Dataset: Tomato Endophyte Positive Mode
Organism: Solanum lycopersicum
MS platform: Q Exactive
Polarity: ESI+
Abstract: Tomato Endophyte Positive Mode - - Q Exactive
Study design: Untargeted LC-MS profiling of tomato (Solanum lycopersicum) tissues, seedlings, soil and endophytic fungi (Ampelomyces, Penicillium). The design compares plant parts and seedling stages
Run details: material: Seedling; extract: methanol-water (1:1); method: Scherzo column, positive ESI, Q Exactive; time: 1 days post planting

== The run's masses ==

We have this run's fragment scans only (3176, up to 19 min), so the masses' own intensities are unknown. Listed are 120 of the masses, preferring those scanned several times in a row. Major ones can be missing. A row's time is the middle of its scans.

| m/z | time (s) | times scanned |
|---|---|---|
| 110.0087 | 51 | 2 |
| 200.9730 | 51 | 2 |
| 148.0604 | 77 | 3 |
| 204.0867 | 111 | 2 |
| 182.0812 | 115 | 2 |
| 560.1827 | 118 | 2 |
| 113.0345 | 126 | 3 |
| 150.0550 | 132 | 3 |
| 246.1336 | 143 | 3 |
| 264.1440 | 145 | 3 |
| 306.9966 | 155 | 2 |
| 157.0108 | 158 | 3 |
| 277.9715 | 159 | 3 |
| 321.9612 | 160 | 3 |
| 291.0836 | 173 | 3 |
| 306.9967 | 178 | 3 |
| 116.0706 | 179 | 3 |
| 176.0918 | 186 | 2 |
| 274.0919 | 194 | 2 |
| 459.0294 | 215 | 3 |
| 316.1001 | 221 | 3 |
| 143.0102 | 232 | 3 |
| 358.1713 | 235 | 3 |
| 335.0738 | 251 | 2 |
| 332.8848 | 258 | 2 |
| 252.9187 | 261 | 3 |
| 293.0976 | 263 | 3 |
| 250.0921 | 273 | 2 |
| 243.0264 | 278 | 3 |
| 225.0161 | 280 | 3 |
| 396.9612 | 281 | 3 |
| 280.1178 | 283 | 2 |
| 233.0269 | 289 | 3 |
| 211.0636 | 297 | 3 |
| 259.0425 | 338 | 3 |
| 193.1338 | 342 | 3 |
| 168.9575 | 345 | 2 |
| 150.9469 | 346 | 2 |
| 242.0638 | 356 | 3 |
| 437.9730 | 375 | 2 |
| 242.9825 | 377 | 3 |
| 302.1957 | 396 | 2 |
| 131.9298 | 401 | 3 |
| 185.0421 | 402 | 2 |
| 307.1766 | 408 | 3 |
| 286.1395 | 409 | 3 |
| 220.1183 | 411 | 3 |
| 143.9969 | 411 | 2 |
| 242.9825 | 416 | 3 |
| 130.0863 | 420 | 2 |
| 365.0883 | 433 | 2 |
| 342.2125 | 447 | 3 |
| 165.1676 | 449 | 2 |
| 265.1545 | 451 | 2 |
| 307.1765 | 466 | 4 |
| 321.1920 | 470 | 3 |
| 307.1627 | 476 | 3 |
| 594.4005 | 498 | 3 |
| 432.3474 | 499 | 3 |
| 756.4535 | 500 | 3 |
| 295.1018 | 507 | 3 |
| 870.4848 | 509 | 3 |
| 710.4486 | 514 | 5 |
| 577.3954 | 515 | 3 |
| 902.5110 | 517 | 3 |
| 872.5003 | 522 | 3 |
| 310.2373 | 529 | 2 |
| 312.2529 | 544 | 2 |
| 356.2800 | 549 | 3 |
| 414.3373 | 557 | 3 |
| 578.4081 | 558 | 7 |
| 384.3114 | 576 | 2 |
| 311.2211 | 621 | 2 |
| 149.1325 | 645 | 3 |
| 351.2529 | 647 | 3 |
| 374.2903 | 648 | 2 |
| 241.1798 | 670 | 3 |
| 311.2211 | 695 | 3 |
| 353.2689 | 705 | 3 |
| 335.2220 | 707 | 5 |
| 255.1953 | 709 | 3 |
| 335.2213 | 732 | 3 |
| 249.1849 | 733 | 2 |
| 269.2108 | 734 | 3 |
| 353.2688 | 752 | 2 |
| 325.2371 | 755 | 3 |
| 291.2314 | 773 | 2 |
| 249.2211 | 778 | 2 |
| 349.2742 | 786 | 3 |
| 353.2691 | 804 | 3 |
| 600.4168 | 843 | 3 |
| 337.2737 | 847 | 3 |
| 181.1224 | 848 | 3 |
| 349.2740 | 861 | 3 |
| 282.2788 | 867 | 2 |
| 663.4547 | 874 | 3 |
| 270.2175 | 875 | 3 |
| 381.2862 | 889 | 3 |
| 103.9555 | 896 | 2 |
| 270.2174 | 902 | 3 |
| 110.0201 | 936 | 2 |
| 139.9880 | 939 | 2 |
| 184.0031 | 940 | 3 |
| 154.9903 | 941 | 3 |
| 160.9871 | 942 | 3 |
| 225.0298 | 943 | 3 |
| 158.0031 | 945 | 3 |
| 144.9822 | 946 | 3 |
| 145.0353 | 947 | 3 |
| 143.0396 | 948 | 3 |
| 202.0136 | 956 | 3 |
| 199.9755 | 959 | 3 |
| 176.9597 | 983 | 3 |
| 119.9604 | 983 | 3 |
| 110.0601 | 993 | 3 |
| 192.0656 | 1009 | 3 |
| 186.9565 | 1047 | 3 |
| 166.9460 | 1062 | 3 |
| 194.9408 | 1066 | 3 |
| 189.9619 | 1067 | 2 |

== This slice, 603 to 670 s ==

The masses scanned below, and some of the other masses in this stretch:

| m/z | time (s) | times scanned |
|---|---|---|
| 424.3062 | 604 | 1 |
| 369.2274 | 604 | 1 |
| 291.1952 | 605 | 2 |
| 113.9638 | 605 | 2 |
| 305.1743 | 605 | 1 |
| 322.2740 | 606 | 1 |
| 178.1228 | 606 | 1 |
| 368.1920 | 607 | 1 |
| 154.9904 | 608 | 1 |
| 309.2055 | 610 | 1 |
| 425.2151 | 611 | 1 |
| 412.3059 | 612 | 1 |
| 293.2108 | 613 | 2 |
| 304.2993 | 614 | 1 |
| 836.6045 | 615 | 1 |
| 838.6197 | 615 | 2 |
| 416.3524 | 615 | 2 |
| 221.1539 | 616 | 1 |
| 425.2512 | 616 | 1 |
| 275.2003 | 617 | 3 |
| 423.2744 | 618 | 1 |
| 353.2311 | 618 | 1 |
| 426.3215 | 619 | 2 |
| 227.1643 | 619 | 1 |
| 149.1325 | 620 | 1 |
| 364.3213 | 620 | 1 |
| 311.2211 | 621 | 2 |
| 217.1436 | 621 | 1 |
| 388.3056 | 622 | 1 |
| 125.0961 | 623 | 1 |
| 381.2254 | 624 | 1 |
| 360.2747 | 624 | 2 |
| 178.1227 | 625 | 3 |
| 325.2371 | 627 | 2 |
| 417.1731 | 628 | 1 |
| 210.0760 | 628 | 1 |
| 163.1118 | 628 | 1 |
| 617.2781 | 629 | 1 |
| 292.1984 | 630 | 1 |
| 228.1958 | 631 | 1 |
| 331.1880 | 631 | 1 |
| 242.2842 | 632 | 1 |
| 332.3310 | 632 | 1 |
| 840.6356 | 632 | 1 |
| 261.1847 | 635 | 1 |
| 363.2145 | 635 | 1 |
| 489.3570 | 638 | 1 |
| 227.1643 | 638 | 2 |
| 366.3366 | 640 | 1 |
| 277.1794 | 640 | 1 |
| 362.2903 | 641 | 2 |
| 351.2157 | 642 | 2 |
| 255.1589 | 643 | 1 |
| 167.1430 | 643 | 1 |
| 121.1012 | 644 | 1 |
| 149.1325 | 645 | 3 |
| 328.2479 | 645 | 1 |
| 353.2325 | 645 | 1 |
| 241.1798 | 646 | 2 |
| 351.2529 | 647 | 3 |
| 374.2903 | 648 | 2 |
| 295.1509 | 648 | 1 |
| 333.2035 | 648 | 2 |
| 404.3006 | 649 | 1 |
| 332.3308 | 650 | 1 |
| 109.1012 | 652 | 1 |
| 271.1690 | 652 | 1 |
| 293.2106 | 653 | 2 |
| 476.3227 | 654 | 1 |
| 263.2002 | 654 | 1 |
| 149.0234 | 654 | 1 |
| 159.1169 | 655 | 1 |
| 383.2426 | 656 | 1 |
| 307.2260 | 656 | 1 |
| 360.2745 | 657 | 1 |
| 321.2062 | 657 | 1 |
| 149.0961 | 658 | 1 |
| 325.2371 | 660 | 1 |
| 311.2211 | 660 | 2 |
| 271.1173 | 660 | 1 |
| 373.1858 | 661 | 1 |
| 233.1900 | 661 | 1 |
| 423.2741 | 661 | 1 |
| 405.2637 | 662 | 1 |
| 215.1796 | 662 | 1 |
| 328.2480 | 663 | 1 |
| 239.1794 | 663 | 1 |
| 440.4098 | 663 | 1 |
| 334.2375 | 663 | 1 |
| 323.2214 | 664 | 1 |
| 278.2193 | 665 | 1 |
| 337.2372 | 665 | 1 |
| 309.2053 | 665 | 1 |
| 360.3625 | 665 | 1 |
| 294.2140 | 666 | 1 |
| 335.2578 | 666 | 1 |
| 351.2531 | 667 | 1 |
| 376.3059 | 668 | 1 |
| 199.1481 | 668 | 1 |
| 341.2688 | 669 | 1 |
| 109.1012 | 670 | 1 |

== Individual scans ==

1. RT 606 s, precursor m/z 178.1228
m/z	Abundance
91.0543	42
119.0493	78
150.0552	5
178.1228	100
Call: Composition C11H16NO+; not identified further.
Peak formulas, by exact mass: 178.1228 = precursor | 119.0493 = C8H7O+ loss of C3H9N | 91.0543 = C7H7+ loss of C4H9NO
Possible structures for C11H16NO [M]+ (probability): 12% [(E)-2-(4-hydroxyphenyl)ethenyl]-trimethylazanium, C[N+](C)(C)C=Cc1ccc(O)cc1 | 10% trimethyl(phenacyl)azanium, C[N+](C)(C)CC(=O)c1ccccc1 | 6% trimethyl-(4-methylbenzoyl)azanium, Cc1ccc(C(=O)[N+](C)(C)C)cc1 | 5% (2-formylphenyl)methyl-trimethylazanium, C[N+](C)(C)Cc1ccccc1C=O | 67% none of these

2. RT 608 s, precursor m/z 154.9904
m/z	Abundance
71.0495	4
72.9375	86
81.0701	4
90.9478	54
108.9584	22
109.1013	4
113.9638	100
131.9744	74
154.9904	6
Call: Reads as inorganic or metal-containing ion.

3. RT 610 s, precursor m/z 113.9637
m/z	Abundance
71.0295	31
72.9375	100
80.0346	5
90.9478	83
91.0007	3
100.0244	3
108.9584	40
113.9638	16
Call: Reads as iron adduct ion (FeC2H4NO+).

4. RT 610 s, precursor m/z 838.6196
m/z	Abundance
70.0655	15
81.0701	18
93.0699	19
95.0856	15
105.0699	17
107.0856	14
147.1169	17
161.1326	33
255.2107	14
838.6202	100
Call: Small ions: 161.1326 C12H17+, 147.1169 C11H15+, 107.0856 C8H11+, 105.0699 C8H9+, 95.0856 C7H11+, 93.0699 C7H9+, 81.0701 C6H9+, 70.0655 C4H8N+.

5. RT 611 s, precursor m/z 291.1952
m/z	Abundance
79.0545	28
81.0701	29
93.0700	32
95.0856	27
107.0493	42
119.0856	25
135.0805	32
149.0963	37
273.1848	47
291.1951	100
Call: Composition C18H27O3+; not identified further.
Peak formulas, by exact mass: 291.1951 = precursor | 273.1848 = C18H25O2+ loss of H2O | 149.0963 = C10H13O+ | 135.0805 = C9H11O+ | 119.0856 = C9H11+ | 107.0493 = C7H7O+ | 95.0856 = C7H11+ | 93.0700 = C7H9+ | 81.0701 = C6H9+ | 79.0545 = C6H7+

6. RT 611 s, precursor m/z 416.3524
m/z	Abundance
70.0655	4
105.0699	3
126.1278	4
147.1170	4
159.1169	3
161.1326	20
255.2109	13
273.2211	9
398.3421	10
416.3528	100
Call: Tomatidine, C27H45NO2, [M+H]+, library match (level 2). SMILES CC1CCC2(NC1)OC1CC3C4CCC5CC(O)CCC5(C)C4CCC3(C)C1C2C. Compound class: Lipids and lipid-like molecules > Steroids and steroid derivatives.
Peak formulas, by exact mass: 416.3528 = precursor | 398.3421 = C27H44NO+ loss of H2O | 273.2211 = C19H29O+ | 255.2109 = C19H27+ | 161.1326 = C12H17+ | 159.1169 = C12H15+ | 147.1170 = C11H15+ | 126.1278 = C8H16N+ | 105.0699 = C8H9+ | 70.0655 = C4H8N+

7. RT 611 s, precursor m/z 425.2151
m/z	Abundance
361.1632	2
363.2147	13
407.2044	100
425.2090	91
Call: Neutral losses: H2O to 407.2044. Ranked ion formulas (unconfirmed): C20H34NaO8+ 0.90. Top candidate: [M+Na]+ of C20H34O8. Assuming C20H34NaO8+: fragments: 407.2044 C20H32NaO7+, 363.2147 C19H32NaO5+.

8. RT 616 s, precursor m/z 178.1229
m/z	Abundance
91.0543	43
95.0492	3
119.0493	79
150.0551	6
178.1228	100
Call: Composition C11H16NO+; not identified further.
Peak formulas, by exact mass: 178.1228 = precursor | 119.0493 = C8H7O+ loss of C3H9N | 91.0543 = C7H7+ loss of C4H9NO
Possible structures for C11H16NO [M]+ (probability): 12% [(E)-2-(4-hydroxyphenyl)ethenyl]-trimethylazanium, C[N+](C)(C)C=Cc1ccc(O)cc1 | 10% trimethyl(phenacyl)azanium, C[N+](C)(C)CC(=O)c1ccccc1 | 6% trimethyl-(4-methylbenzoyl)azanium, Cc1ccc(C(=O)[N+](C)(C)C)cc1 | 5% (2-formylphenyl)methyl-trimethylazanium, C[N+](C)(C)Cc1ccccc1C=O | 67% none of these

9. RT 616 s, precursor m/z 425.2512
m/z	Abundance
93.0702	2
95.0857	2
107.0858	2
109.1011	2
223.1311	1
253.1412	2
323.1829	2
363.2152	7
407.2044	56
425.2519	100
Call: Best ion formula, uncertain: C21H38NaO7+.

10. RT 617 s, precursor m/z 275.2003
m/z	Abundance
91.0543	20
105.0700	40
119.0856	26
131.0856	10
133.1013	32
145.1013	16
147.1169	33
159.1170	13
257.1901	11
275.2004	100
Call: Composition C18H27O2+; not identified further. Likely class: Fatty Acyls.
Peak formulas, by exact mass: 275.2004 = precursor | 257.1901 = C18H25O+ loss of H2O | 159.1170 = C12H15+ | 147.1169 = C11H15+ | 145.1013 = C11H13+ | 133.1013 = C10H13+ | 131.0856 = C10H11+ | 119.0856 = C9H11+ | 105.0700 = C8H9+ | 91.0543 = C7H7+

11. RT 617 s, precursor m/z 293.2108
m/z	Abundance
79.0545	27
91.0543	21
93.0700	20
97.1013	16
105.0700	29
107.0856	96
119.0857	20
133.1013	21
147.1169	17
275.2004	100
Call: Composition C18H29O3+; not identified further. Likely class: Fatty Acyls.
Peak formulas, by exact mass: 275.2004 = C18H27O2+ loss of H2O | 147.1169 = C11H15+ | 133.1013 = C10H13+ | 119.0857 = C9H11+ | 107.0856 = C8H11+ | 105.0700 = C8H9+ | 97.1013 = C7H13+ | 93.0700 = C7H9+ | 91.0543 = C7H7+ | 79.0545 = C6H7+

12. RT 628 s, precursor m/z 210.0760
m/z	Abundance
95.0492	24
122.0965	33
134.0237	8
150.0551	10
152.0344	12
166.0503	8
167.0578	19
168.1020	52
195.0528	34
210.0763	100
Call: Ion C10H12NO4+, likely [M+H]+ of C10H11NO4; structure open.
Peak formulas, by exact mass: 210.0763 = precursor | 195.0528 = C9H9NO4+• | 167.0578 = C8H9NO3+• | 166.0503 = C8H8NO3+ loss of C2H4O | 152.0344 = C7H6NO3+ loss of C3H6O | 150.0551 = C8H8NO2+ loss of C2H4O2 | 134.0237 = C7H4NO2+ loss of C3H8O2 | 122.0965 = C8H12N+ loss of C2O4 | 95.0492 = C6H7O+

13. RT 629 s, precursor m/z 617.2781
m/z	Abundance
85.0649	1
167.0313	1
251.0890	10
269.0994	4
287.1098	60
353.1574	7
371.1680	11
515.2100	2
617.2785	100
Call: Tentatively CC(C)CC(=O)OC1C(CO)OC(OC2(CO)OC(CO)C(O)C2O)C(OC(=O)CC(C)C)C1OC(=O)CC(C)C or a related isomer (C27H46O14, [M+Na]+). Likely class: Saccharolipids.
Peak formulas, by exact mass: 617.2785 = precursor | 371.1680 = C16H28NaO8+ | 353.1574 = C16H26NaO7+ | 287.1098 = C11H20NaO7+ | 269.0994 = C11H18NaO6+ | 251.0890 = C11H16NaO5+

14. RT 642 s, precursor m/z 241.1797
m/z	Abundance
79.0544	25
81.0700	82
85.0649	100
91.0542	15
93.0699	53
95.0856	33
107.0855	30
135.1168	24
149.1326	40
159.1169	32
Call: Composition C14H25O3+; not identified further.
Peak formulas, by exact mass: 159.1169 = C12H15+ | 149.1326 = C11H17+ loss of C3H8O3 | 135.1168 = C10H15+ | 107.0855 = C8H11+ | 95.0856 = C7H11+ | 93.0699 = C7H9+ | 91.0542 = C7H7+ | 85.0649 = C5H9O+ | 81.0700 = C6H9+ | 79.0544 = C6H7+

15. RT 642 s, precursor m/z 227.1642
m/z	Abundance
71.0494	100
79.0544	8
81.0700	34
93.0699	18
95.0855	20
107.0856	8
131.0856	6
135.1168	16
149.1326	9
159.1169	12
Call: Composition C13H23O3+; not identified further. Likely class: Fatty Acyls.
Peak formulas, by exact mass: 159.1169 = C12H15+ | 149.1326 = C11H17+ loss of C2H6O3 | 135.1168 = C10H15+ loss of C3H8O3 | 131.0856 = C10H11+ | 107.0856 = C8H11+ | 95.0855 = C7H11+ | 93.0699 = C7H9+ | 81.0700 = C6H9+ | 79.0544 = C6H7+ | 71.0494 = C4H7O+

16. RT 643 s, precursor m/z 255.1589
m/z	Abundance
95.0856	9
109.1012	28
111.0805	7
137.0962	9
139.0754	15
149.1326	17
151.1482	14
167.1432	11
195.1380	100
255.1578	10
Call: Composition C14H23O4+; not identified further.
Peak formulas, by exact mass: 255.1578 = precursor | 195.1380 = C12H19O2+ loss of C2H4O2 | 167.1432 = C11H19O+ loss of C3H4O3 | 151.1482 = C11H19+ | 149.1326 = C11H17+ | 139.0754 = C8H11O2+ | 137.0962 = C9H13O+ | 111.0805 = C7H11O+ | 109.1012 = C8H13+ | 95.0856 = C7H11+

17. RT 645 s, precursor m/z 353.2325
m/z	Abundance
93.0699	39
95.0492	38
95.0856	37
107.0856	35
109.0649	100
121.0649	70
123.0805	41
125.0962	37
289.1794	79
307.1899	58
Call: Composition C20H33O5+; not identified further.
Peak formulas, by exact mass: 307.1899 = C18H27O4+ loss of C2H6O | 289.1794 = C18H25O3+ | 125.0962 = C8H13O+ | 123.0805 = C8H11O+ | 121.0649 = C8H9O+ | 109.0649 = C7H9O+ | 107.0856 = C8H11+ | 95.0856 = C7H11+ | 95.0492 = C6H7O+ | 93.0699 = C7H9+

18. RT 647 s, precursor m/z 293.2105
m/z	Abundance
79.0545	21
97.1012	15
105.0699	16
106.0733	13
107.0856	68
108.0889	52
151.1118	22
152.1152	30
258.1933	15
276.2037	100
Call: Composition C18H29O3+; not identified further. A better scan would help confirm this. Much of the strong signal is not assigned to this ion.

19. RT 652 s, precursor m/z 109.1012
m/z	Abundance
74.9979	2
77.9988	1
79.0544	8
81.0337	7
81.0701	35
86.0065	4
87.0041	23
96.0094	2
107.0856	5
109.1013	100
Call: Composition C8H13+; not identified further.
Peak formulas, by exact mass: 109.1013 = precursor | 81.0701 = C6H9+ loss of C2H4 | 79.0544 = C6H7+ loss of C2H6

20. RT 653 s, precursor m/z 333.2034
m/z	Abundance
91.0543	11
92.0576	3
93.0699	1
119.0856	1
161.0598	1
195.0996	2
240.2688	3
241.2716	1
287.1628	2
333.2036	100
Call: Ion C18H30NaO4+, likely [M+Na]+ of C18H30O4; structure open.
Peak formulas, by exact mass: 333.2036 = precursor | 287.1628 = C16H24NaO3+ loss of C2H6O | 195.0996 = C9H16NaO3+ | 161.0598 = C10H9O2+ | 119.0856 = C9H11+ | 93.0699 = C7H9+ | 91.0543 = C7H7+

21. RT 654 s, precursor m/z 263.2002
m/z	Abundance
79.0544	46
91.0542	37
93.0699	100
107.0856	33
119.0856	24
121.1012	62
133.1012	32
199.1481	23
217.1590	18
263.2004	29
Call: Composition C17H27O2+; not identified further.
Peak formulas, by exact mass: 263.2004 = precursor | 217.1590 = C15H21O+ loss of C2H6O | 199.1481 = C15H19+ | 133.1012 = C10H13+ | 121.1012 = C9H13+ | 119.0856 = C9H11+ | 107.0856 = C8H11+ | 93.0699 = C7H9+ | 91.0542 = C7H7+ | 79.0544 = C6H7+

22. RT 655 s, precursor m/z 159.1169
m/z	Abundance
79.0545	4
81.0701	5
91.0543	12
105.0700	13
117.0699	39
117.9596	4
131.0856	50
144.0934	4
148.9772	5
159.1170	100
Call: Composition C12H15+; not identified further.
Peak formulas, by exact mass: 159.1170 = precursor | 131.0856 = C10H11+ loss of C2H4 | 117.0699 = C9H9+ loss of C3H6 | 105.0700 = C8H9+ loss of C4H6 | 91.0543 = C7H7+ loss of C5H8 | 81.0701 = C6H9+ loss of C6H6 | 79.0545 = C6H7+ loss of C6H8

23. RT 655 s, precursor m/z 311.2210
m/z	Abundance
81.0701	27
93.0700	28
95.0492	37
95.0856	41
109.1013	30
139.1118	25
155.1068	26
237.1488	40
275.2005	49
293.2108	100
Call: Composition C18H31O4+; not identified further.
Peak formulas, by exact mass: 293.2108 = C18H29O3+ loss of H2O | 275.2005 = C18H27O2+ loss of 2 H2O | 237.1488 = C14H21O3+ loss of C4H10O | 155.1068 = C9H15O2+ | 139.1118 = C9H15O+ | 109.1013 = C8H13+ | 95.0856 = C7H11+ | 95.0492 = C6H7O+ | 93.0700 = C7H9+ | 81.0701 = C6H9+

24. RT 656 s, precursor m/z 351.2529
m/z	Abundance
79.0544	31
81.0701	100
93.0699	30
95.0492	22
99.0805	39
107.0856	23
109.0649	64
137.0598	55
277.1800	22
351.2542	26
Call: Ion C21H35O4+, likely [M+H]+ of C21H34O4; structure open.
Peak formulas, by exact mass: 351.2542 = precursor | 277.1800 = C17H25O3+ loss of C4H10O | 137.0598 = C8H9O2+ | 109.0649 = C7H9O+ | 107.0856 = C8H11+ | 99.0805 = C6H11O+ | 95.0492 = C6H7O+ | 93.0699 = C7H9+ | 81.0701 = C6H9+ | 79.0544 = C6H7+

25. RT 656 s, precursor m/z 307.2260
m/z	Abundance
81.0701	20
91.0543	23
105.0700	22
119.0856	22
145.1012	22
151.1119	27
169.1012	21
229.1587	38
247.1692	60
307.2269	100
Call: Best ion formula, uncertain: C19H31O3+.
Peak formulas, by exact mass: 307.2269 = precursor | 247.1692 = C16H23O2+ loss of C3H8O | 229.1587 = C16H21O+ | 151.1119 = C10H15O+ | 145.1012 = C11H13+ | 119.0856 = C9H11+ | 105.0700 = C8H9+ | 91.0543 = C7H7+ | 81.0701 = C6H9+

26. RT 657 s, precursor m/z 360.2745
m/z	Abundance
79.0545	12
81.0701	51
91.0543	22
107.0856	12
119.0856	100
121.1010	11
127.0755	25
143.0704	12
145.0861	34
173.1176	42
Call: Best ion formula, uncertain: C19H38NO5+.
Peak formulas, by exact mass: 173.1176 = C9H17O3+ | 145.0861 = C7H13O3+ | 143.0704 = C7H11O3+ | 127.0755 = C7H11O2+ | 121.1010 = C9H13+ | 119.0856 = C9H11+ | 107.0856 = C8H11+ | 91.0543 = C7H7+ | 81.0701 = C6H9+ | 79.0545 = C6H7+

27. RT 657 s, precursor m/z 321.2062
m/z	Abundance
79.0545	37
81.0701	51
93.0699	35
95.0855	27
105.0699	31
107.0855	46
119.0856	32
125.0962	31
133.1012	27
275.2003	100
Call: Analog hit: FA 18:2;O3 | [M+H-2H2O]+ | delta +27.9949 | +CO. That gives C19H29O4+.
Peak formulas, by exact mass: 275.2003 = C18H27O2+ loss of CH2O2 | 133.1012 = C10H13+ | 125.0962 = C8H13O+ | 119.0856 = C9H11+ | 107.0855 = C8H11+ | 105.0699 = C8H9+ | 95.0855 = C7H11+ | 93.0699 = C7H9+ | 81.0701 = C6H9+ | 79.0545 = C6H7+

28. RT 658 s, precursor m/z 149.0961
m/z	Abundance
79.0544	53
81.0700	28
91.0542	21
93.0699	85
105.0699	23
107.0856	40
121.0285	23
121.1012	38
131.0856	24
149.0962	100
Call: Composition C10H13O+; not identified further.
Peak formulas, by exact mass: 149.0962 = precursor | 131.0856 = C10H11+ loss of H2O | 121.1012 = C9H13+ loss of CO | 107.0856 = C8H11+ loss of C2H2O | 105.0699 = C8H9+ loss of C2H4O | 93.0699 = C7H9+ loss of C3H4O | 91.0542 = C7H7+ loss of C3H6O | 81.0700 = C6H9+ loss of C4H4O | 79.0544 = C6H7+ loss of C4H6O

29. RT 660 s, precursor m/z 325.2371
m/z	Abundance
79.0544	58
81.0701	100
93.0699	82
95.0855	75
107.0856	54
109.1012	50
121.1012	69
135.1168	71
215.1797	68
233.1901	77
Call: Composition C19H33O4+; not identified further.
Peak formulas, by exact mass: 233.1901 = C16H25O+ loss of C3H8O3 | 215.1797 = C16H23+ | 135.1168 = C10H15+ | 121.1012 = C9H13+ | 109.1012 = C8H13+ | 107.0856 = C8H11+ | 95.0855 = C7H11+ | 93.0699 = C7H9+ | 81.0701 = C6H9+ | 79.0544 = C6H7+

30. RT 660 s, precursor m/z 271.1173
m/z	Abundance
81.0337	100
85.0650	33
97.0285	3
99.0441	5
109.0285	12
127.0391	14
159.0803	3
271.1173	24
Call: Composition C13H19O6+; not identified further.
Peak formulas, by exact mass: 271.1173 = precursor | 127.0391 = C6H7O3+ | 109.0285 = C6H5O2+ | 99.0441 = C5H7O2+ | 85.0650 = C5H9O+ | 81.0337 = C5H5O+

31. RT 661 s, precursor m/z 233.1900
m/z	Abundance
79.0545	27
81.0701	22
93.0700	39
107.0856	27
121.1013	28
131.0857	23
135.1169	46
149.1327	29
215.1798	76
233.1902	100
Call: Composition C16H25O+; not identified further.
Peak formulas, by exact mass: 233.1902 = precursor | 215.1798 = C16H23+ loss of H2O | 149.1327 = C11H17+ loss of C5H8O | 135.1169 = C10H15+ loss of C6H10O | 131.0857 = C10H11+ | 121.1013 = C9H13+ | 107.0856 = C8H11+ | 93.0700 = C7H9+ | 81.0701 = C6H9+ | 79.0545 = C6H7+

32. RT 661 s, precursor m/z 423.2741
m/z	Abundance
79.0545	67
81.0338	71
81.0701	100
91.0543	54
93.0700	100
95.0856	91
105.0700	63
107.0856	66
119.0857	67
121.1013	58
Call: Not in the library, but it fragments like Dihydrotestosterone (CC12CCC3C(CCC4CC(=O)CCC43C)C1CCC2O) offset by +132.0423 = +C5H8O4. Formula C24H38O6, [M+H]+. Treat the relationship as a lead only.
Peak formulas, by exact mass: 121.1013 = C9H13+ | 119.0857 = C9H11+ | 107.0856 = C8H11+ | 105.0700 = C8H9+ | 95.0856 = C7H11+ | 93.0700 = C7H9+ | 91.0543 = C7H7+ | 81.0701 = C6H9+ | 79.0545 = C6H7+

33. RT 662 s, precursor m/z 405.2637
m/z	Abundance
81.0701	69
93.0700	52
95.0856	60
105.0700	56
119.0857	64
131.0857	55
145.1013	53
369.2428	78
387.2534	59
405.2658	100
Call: Comes out with scan 32, and the two masses fit one molecule, C24H38O6, as [M+H]+ there and [M+H-H2O]+ here. That would make the ion C24H37O5+.
Peak formulas, by exact mass: 405.2658 = precursor | 387.2534 = C24H35O4+ loss of H2O | 369.2428 = C24H33O3+ loss of 2 H2O | 145.1013 = C11H13+ | 131.0857 = C10H11+ | 119.0857 = C9H11+ | 105.0700 = C8H9+ | 95.0856 = C7H11+ | 93.0700 = C7H9+ | 81.0701 = C6H9+

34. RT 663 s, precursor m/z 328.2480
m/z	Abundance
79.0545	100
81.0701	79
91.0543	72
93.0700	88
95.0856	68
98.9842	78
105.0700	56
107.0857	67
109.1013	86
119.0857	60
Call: Composition C18H34NO4+; not identified further.
Peak formulas, by exact mass: 119.0857 = C9H11+ | 109.1013 = C8H13+ | 107.0857 = C8H11+ | 105.0700 = C8H9+ | 95.0856 = C7H11+ | 93.0700 = C7H9+ | 91.0543 = C7H7+ | 81.0701 = C6H9+ | 79.0545 = C6H7+

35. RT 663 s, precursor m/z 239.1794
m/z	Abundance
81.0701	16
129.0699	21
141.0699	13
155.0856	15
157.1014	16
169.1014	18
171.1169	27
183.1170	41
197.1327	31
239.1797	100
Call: Composition C18H23+; not identified further.
Peak formulas, by exact mass: 239.1797 = precursor | 197.1327 = C15H17+ loss of C3H6 | 183.1170 = C14H15+ loss of C4H8 | 171.1169 = C13H15+ loss of C5H8 | 169.1014 = C13H13+ loss of C5H10 | 157.1014 = C12H13+ loss of C6H10 | 155.0856 = C12H11+ loss of C6H12 | 141.0699 = C11H9+ loss of C7H14 | 129.0699 = C10H9+ | 81.0701 = C6H9+

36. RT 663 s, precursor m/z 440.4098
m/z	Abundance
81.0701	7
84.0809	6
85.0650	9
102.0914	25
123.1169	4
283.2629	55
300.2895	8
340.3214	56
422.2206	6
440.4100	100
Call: Ion C27H54NO3+, likely [M+H]+ of C27H53NO3; structure open.
Peak formulas, by exact mass: 440.4100 = precursor | 340.3214 = C21H42NO2+ | 300.2895 = C18H38NO2+ | 283.2629 = C18H35O2+ | 123.1169 = C9H15+ | 102.0914 = C5H12NO+ | 85.0650 = C5H9O+ | 84.0809 = C5H10N+ | 81.0701 = C6H9+
Possible structures for C27H53NO3 [M+H]+ (probability): 20% CCCCCCCCCCCCCCCC(=O)OCCN1C(C)(C)CC(O)CC1(C)C (in silico) | 80% none of these

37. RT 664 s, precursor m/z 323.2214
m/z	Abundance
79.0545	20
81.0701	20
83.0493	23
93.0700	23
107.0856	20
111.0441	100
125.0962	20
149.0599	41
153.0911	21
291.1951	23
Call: Composition C19H31O4+; not identified further.
Peak formulas, by exact mass: 291.1951 = C18H27O3+ loss of CH4O | 153.0911 = C9H13O2+ | 149.0599 = C9H9O2+ | 125.0962 = C8H13O+ | 111.0441 = C6H7O2+ | 107.0856 = C8H11+ | 93.0700 = C7H9+ | 83.0493 = C5H7O+ | 81.0701 = C6H9+ | 79.0545 = C6H7+

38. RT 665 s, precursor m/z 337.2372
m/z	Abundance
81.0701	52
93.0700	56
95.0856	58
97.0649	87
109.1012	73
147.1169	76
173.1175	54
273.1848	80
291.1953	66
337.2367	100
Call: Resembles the [M+H-H2O]+ spectrum of FA 18:3;O2 (m/z 293.2111); the precursor differs by +C2H4O. Ion formula C20H33O4+. The link is tentative.
Peak formulas, by exact mass: 337.2367 = precursor | 147.1169 = C11H15+ | 109.1012 = C8H13+ | 97.0649 = C6H9O+ | 95.0856 = C7H11+ | 93.0700 = C7H9+ | 81.0701 = C6H9+

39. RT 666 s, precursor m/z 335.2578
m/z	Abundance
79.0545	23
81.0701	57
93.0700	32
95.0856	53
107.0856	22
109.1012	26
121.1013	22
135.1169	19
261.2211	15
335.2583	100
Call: Composition C21H35O3+; not identified further.
Peak formulas, by exact mass: 335.2583 = precursor | 261.2211 = C18H29O+ loss of C3H6O2 | 135.1169 = C10H15+ | 121.1013 = C9H13+ | 109.1012 = C8H13+ | 107.0856 = C8H11+ | 95.0856 = C7H11+ | 93.0700 = C7H9+ | 81.0701 = C6H9+ | 79.0545 = C6H7+

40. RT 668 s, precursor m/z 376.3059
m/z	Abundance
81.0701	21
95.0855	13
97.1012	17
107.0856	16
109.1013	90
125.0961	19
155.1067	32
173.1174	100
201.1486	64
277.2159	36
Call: Ion C20H42NO5+, likely [M+NH4]+ of C20H38O5; structure open.
Peak formulas, by exact mass: 277.2159 = C18H29O2+ | 201.1486 = C11H21O3+ | 173.1174 = C9H17O3+ | 155.1067 = C9H15O2+ | 125.0961 = C8H13O+ | 109.1013 = C8H13+ | 107.0856 = C8H11+ | 97.1012 = C7H13+ | 95.0855 = C7H11+ | 81.0701 = C6H9+

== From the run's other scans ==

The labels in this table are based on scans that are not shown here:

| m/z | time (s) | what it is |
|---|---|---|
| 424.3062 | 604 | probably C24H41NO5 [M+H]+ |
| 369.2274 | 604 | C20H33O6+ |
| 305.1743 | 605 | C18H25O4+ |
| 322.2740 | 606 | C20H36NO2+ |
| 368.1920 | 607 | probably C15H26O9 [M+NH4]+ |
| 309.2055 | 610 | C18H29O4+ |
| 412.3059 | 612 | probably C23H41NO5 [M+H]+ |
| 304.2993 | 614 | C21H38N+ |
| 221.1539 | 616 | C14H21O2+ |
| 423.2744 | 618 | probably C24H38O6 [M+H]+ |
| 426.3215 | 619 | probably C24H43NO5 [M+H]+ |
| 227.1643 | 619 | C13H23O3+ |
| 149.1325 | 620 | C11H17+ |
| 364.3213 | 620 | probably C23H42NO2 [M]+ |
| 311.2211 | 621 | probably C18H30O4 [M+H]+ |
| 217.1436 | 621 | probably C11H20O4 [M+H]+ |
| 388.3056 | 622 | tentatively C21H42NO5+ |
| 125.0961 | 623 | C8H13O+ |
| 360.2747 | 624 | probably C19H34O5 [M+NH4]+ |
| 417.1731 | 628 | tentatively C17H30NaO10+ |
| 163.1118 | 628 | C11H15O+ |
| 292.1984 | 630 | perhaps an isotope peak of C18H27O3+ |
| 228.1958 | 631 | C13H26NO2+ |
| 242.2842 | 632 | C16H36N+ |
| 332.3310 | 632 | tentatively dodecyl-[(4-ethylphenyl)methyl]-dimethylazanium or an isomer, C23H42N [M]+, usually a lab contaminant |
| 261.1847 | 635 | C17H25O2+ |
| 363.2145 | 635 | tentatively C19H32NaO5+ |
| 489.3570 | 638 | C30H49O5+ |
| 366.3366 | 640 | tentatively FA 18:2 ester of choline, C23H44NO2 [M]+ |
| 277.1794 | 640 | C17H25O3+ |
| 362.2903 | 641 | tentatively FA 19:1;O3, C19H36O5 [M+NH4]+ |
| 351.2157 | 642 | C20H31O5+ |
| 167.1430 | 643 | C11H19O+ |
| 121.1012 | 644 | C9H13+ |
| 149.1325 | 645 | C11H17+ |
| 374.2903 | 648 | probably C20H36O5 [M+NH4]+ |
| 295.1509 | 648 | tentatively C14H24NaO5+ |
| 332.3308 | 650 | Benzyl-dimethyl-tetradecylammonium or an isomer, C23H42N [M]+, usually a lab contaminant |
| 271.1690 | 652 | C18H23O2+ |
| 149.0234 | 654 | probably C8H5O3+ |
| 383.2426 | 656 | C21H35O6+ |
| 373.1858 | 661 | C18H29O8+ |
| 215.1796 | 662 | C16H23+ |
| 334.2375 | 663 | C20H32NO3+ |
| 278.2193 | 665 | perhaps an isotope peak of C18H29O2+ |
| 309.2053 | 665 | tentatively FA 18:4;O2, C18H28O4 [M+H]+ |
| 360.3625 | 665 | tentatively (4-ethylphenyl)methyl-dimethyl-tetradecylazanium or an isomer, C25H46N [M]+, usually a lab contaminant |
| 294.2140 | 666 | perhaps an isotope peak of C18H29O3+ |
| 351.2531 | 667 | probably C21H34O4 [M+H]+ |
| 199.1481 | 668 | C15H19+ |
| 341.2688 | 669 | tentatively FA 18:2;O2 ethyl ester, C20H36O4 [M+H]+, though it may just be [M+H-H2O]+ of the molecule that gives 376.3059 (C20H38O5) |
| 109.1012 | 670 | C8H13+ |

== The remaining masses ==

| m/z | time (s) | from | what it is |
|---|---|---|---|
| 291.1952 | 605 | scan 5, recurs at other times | C18H27O3+ (perhaps background, or a peak's tail) |
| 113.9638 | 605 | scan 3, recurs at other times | probably an iron adduct ion (perhaps background, or a peak's tail) |
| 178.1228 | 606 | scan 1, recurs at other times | C11H16NO+ (perhaps background, or a peak's tail) |
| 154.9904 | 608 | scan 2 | probably an inorganic or metal-containing ion |
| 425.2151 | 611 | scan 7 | unknown |
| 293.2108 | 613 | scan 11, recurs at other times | C18H29O3+ (perhaps background, or a peak's tail) |
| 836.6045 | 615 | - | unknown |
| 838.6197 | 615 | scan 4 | unknown |
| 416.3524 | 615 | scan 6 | putatively Tomatidine, C27H45NO2 [M+H]+ |
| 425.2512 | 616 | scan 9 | tentatively C21H38NaO7+ |
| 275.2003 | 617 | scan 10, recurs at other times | C18H27O2+ (perhaps background, or a peak's tail) |
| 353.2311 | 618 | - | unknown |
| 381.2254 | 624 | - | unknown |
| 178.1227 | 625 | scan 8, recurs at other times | C11H16NO+ (perhaps background, or a peak's tail) |
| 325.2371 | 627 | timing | probably [M+H-H2O]+ of the molecule that gives 360.2747 (C19H34O5) |
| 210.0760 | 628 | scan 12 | probably C10H11NO4 [M+H]+ |
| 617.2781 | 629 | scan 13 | tentatively CC(C)CC(=O)OC1C(CO)OC(OC2(CO)OC(CO)C(O)C2O)C(OC(=O)CC(C)C)C1OC(=O)CC(C)C or an isomer, C27H46O14 [M+Na]+ |
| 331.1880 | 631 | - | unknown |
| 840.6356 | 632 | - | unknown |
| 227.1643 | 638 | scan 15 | C13H23O3+ |
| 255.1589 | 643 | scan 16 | C14H23O4+ |
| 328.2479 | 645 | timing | probably [M+NH4]+ of the molecule that gives 333.2035 (C18H30O4) |
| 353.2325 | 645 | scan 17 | C20H33O5+ |
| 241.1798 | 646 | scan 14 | C14H25O3+ |
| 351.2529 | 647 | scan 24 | probably C21H34O4 [M+H]+ |
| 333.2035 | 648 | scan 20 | probably C18H30O4 [M+Na]+ |
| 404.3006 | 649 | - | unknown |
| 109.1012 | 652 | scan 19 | C8H13+ |
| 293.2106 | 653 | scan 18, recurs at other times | probably C18H29O3+ (the spectrum may be mixed) (perhaps background, or a peak's tail) |
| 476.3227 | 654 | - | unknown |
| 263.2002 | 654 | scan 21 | C17H27O2+ |
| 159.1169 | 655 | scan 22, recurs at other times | C12H15+ (perhaps background, or a peak's tail) |
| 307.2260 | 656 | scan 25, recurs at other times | tentatively C19H31O3+ (perhaps background, or a peak's tail) |
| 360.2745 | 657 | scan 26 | tentatively C19H38NO5+ |
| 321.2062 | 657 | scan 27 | C19H29O4+ |
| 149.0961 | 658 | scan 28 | C10H13O+ |
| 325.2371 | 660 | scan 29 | C19H33O4+ |
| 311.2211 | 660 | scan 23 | C18H31O4+ |
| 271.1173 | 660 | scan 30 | C13H19O6+ |
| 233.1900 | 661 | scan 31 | C16H25O+ |
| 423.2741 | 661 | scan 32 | probably C24H38O6 [M+H]+ |
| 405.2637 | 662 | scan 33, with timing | probably [M+H-H2O]+ of the molecule that gives 423.2741 (C24H38O6) |
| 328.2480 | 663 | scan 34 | C18H34NO4+ |
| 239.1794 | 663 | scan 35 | C18H23+ |
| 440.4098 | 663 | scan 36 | probably C27H53NO3 [M+H]+ |
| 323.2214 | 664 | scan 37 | C19H31O4+ |
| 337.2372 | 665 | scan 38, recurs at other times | C20H33O4+ (perhaps background, or a peak's tail) |
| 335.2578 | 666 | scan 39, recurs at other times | C21H35O3+ (perhaps background, or a peak's tail) |
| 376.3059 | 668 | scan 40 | probably C20H38O5 [M+NH4]+ |

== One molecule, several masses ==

- At 624 s, 2 masses probably come from one molecule, C19H34O5: 360.2747 [M+NH4]+ and 325.2371 [M+H-H2O]+.
- At 648 s, 2 masses probably come from one molecule, C18H30O4: 333.2035 [M+Na]+ and 328.2479 [M+NH4]+.
- At 661 s, 2 masses probably come from one molecule, C24H38O6: 423.2741 [M+H]+ and 405.2637 [M+H-H2O]+.